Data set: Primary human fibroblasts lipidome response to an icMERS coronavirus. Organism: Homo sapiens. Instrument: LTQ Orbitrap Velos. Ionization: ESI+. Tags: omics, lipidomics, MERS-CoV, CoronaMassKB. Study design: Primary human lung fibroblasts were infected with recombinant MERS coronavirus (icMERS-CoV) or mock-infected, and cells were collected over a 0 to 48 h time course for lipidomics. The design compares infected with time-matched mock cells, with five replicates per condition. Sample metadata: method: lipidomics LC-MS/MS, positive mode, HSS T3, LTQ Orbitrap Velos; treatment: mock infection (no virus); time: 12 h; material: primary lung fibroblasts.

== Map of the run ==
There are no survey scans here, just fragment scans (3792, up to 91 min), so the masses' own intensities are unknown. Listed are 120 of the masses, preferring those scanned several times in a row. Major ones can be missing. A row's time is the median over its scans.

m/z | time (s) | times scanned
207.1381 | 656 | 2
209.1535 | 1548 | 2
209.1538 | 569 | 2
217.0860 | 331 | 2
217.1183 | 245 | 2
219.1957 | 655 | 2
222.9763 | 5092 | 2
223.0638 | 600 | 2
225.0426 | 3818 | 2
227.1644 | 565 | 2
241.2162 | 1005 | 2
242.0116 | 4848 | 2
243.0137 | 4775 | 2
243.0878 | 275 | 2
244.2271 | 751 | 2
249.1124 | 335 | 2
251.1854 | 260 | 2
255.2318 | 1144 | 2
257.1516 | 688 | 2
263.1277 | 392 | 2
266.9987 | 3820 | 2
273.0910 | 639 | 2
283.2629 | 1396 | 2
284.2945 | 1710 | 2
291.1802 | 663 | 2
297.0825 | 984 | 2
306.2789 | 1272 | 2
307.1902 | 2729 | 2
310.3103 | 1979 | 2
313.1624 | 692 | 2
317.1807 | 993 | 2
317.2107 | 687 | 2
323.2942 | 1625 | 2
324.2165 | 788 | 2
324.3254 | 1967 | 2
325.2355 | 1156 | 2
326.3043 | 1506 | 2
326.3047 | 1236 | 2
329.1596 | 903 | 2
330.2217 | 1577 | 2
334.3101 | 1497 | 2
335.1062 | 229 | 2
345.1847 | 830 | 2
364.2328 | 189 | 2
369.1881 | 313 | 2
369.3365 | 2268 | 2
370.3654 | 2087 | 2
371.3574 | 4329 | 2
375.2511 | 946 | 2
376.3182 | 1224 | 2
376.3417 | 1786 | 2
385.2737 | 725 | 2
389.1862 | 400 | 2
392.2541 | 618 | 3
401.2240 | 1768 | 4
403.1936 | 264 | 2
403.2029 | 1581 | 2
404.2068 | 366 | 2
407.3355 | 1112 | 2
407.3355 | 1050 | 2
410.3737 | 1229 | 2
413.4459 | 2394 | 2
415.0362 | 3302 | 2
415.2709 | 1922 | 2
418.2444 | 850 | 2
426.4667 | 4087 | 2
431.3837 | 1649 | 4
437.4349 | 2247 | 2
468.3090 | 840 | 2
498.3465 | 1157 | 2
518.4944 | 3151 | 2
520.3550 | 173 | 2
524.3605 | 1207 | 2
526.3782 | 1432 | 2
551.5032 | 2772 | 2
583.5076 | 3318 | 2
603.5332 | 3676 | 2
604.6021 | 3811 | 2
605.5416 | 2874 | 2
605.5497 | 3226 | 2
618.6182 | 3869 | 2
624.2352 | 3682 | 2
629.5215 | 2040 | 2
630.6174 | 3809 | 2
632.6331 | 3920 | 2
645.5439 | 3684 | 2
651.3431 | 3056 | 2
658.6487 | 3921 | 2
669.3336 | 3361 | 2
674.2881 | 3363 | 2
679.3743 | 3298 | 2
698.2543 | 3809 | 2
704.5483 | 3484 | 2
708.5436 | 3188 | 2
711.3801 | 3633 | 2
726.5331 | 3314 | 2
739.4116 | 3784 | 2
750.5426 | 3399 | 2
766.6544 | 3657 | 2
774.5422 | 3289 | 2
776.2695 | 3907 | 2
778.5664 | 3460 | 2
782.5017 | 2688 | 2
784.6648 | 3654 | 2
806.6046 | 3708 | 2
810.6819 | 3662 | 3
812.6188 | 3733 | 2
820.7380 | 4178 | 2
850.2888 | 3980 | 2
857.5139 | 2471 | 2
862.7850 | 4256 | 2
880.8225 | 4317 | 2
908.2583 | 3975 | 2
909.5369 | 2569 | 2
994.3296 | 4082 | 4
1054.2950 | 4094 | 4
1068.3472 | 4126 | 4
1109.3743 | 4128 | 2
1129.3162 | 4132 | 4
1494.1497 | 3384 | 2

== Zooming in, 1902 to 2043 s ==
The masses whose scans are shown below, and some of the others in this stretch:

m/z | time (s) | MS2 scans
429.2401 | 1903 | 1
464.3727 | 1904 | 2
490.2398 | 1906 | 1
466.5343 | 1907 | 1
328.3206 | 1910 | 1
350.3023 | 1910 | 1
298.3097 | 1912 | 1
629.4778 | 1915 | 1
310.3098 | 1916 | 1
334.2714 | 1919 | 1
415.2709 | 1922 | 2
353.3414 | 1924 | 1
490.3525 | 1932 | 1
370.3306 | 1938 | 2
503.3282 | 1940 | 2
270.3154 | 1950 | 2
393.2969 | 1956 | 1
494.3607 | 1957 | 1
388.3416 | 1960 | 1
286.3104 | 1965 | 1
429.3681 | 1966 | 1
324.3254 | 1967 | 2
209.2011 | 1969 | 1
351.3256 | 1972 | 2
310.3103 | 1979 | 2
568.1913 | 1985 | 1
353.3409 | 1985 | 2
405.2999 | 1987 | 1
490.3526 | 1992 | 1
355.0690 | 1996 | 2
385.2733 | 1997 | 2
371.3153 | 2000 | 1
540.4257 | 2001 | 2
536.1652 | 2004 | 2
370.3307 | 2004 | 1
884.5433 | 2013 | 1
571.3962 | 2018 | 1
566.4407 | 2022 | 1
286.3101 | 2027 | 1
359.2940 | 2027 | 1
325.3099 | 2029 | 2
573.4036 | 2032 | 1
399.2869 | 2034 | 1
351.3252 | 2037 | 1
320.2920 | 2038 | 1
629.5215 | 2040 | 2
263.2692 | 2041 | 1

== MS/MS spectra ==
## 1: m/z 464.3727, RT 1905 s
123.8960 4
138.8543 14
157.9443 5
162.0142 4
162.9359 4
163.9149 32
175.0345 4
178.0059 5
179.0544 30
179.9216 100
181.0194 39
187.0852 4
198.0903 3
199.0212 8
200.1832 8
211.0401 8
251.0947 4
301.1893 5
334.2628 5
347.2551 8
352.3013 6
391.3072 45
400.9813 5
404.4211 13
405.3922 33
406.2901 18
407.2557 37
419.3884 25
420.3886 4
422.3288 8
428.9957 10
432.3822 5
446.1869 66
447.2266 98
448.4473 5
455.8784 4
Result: Ion formula probably C28H50NO4+. Much of the strong signal is not assigned to this ion.

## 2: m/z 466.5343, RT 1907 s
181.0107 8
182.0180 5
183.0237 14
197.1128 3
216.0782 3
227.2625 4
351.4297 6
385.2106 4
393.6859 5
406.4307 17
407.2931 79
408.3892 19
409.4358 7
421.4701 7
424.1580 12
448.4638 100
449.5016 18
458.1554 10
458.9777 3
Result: Ion formula probably C32H68N+. Much of the strong signal is not assigned to this ion.

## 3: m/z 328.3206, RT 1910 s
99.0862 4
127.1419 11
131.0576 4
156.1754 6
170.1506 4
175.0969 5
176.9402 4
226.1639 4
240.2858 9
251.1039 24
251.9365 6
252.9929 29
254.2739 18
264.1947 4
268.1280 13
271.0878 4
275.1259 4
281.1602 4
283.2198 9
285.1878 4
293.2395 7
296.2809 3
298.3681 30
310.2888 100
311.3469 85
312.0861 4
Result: Ion formula probably C20H42NO2+. Much of the strong signal is not assigned to this ion.

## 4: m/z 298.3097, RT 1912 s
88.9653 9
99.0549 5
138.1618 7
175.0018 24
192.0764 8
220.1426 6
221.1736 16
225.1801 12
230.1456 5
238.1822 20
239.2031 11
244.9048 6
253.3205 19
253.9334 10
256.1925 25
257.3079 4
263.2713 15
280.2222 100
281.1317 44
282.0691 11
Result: Ion formula probably C19H40NO+. Much of the strong signal is not assigned to this ion.

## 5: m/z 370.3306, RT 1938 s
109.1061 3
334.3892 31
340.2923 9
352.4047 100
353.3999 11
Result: Ion formula C22H44NO3+; adduct and structure open. A better scan would help confirm this. Much of the strong signal is not assigned to this ion.

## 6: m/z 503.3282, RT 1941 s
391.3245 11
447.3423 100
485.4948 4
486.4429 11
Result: Ion formula C30H48O4P+; adduct and structure open. A better scan would help confirm this.

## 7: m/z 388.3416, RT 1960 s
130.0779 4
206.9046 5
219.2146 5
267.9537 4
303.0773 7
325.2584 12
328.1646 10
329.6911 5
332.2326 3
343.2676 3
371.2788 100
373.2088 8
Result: Ion formula probably C22H46NO4+. Another ion of the same compound would help confirm this. Much of the strong signal is not assigned to this ion.

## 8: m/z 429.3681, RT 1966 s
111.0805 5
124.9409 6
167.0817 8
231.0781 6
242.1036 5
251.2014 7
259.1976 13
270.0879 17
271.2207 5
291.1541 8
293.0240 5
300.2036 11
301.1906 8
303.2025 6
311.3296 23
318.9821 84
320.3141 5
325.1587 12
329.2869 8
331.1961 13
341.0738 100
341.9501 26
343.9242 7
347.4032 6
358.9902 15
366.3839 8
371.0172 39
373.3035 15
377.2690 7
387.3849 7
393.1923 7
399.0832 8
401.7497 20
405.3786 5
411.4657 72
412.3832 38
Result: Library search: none. Formula: undetermined. Small ions: 167.0817 C8H11N2O2+, 111.0805 C7H11O+.

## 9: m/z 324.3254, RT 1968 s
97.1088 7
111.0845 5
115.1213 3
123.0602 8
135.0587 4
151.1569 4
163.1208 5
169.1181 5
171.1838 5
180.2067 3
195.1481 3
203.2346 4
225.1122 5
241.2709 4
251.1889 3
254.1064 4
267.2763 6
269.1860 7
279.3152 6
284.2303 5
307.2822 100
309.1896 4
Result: Ion formula probably C21H42NO+. A better scan would help confirm this. Much of the strong signal is not assigned to this ion.

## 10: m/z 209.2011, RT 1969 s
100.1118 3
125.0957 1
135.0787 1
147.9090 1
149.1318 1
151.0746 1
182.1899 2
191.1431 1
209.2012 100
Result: Likely formula C13H24N2 ([M+H]+, ion C13H25N2+). Confidence 0.77.
Annotated peaks: 100.1118: C6H14N+ loss of C7H11N; 149.1318: C11H17+ loss of C2H8N2; 182.1899: C12H24N+ loss of HCN; 209.2012: C13H25N2+ precursor

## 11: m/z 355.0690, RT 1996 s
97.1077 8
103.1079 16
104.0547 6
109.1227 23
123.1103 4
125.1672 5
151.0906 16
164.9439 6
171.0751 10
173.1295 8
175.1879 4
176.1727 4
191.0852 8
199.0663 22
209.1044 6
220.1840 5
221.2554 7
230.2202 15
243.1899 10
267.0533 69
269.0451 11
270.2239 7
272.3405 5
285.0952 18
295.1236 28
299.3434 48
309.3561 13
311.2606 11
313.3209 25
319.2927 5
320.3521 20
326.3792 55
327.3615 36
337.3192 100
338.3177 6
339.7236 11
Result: Likely siloxane background ion. A better scan would help confirm this. Confidence 0.93.

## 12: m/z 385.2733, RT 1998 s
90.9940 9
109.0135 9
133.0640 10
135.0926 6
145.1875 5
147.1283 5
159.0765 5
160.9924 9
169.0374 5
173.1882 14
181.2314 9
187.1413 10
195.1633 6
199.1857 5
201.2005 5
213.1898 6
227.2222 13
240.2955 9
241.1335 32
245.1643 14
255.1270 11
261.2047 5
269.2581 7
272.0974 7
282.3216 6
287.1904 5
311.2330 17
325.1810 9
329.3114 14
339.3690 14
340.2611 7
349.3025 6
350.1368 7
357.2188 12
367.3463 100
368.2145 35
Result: Ion formula probably C25H37O3+. A better scan would help confirm this. Much of the strong signal is not assigned to this ion.

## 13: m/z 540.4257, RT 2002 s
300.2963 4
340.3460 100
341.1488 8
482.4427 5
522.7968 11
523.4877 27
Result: Ion formula C31H58NO6+; adduct and structure open. A better scan would help confirm this. Much of the strong signal is not assigned to this ion.

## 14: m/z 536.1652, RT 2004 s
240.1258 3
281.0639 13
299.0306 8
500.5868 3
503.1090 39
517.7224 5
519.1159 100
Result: Likely siloxane background ion. A better scan would help confirm this. Confidence 0.93.

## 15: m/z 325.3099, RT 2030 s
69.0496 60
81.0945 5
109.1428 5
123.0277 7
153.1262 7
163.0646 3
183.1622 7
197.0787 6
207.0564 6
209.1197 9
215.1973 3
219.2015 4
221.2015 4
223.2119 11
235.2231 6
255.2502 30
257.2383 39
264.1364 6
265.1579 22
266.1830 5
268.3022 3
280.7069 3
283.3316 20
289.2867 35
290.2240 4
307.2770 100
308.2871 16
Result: Ion formula C21H41O2+; adduct and structure open. A better scan would help confirm this. Much of the strong signal is not assigned to this ion.

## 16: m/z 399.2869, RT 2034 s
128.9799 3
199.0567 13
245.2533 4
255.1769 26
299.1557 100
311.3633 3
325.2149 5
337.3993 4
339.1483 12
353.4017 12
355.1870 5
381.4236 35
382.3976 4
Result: Ion formula probably C24H40NaO3+. A better scan would help confirm this. Much of the strong signal is not assigned to this ion.

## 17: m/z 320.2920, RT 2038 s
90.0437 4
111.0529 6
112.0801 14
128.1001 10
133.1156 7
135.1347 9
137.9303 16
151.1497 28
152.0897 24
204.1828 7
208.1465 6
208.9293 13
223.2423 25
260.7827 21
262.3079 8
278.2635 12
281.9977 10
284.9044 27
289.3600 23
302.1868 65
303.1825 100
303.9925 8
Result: Ion formula C19H39NNaO+; adduct and structure open. Another ion of the same compound would help confirm this. Much of the strong signal is not assigned to this ion.

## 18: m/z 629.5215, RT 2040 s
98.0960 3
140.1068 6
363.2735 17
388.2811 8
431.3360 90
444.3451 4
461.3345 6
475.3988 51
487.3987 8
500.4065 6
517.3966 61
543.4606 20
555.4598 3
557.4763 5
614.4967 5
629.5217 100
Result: Likely inorganic or metal-containing ion. A better scan would help confirm this. Confidence 0.78.

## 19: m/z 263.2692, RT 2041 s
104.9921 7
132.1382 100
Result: Ion formula probably C14H35N2O2+. Confidence 0.62.
Annotated peaks: 132.1382: C7H18NO+ loss of C7H17NO

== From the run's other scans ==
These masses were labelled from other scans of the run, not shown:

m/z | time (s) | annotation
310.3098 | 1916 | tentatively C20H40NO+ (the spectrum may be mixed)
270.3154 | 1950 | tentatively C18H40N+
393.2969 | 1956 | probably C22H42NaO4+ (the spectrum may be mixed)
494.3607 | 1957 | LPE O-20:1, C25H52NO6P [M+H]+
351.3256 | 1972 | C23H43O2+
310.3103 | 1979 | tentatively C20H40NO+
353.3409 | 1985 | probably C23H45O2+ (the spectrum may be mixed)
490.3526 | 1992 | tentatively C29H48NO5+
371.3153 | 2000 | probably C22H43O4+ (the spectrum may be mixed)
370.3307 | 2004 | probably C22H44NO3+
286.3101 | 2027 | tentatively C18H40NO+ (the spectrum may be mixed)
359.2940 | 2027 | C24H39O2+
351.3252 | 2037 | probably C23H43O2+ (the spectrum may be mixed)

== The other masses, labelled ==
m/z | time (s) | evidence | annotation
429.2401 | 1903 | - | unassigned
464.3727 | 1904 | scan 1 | tentatively C28H50NO4+ (the spectrum may be mixed)
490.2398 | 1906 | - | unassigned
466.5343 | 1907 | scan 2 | tentatively C32H68N+ (the spectrum may be mixed)
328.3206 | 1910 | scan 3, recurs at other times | tentatively C20H42NO2+ (the spectrum may be mixed) (perhaps background, or a peak's tail)
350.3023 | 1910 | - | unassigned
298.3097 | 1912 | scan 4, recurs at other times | tentatively C19H40NO+ (the spectrum may be mixed) (perhaps background, or a peak's tail)
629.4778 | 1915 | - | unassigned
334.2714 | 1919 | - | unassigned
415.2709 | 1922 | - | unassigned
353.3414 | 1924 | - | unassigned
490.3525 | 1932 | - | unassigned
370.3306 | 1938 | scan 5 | probably C22H44NO3+ (the spectrum may be mixed)
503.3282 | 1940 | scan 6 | probably C30H48O4P+
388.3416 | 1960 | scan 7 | tentatively C22H46NO4+ (the spectrum may be mixed)
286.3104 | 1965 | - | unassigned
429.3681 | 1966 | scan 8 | unassigned
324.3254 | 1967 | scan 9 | tentatively C21H42NO+ (the spectrum may be mixed)
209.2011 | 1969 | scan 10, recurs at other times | probably C13H24N2 [M+H]+ (perhaps background, or a peak's tail)
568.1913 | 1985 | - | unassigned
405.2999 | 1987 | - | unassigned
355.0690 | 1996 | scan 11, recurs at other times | probably a siloxane background ion (perhaps background, or a peak's tail)
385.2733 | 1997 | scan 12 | tentatively C25H37O3+ (the spectrum may be mixed)
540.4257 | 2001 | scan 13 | probably C31H58NO6+ (the spectrum may be mixed)
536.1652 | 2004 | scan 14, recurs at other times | probably a siloxane background ion (perhaps background, or a peak's tail)
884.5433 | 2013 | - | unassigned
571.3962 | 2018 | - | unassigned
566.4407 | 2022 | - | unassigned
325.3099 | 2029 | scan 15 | probably C21H41O2+ (the spectrum may be mixed)
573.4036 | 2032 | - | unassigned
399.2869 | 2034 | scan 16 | tentatively C24H40NaO3+ (the spectrum may be mixed)
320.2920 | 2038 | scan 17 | probably C19H39NNaO+ (the spectrum may be mixed)
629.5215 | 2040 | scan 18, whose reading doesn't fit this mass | unassigned
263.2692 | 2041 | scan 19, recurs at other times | tentatively C14H35N2O2+ (perhaps background, or a peak's tail)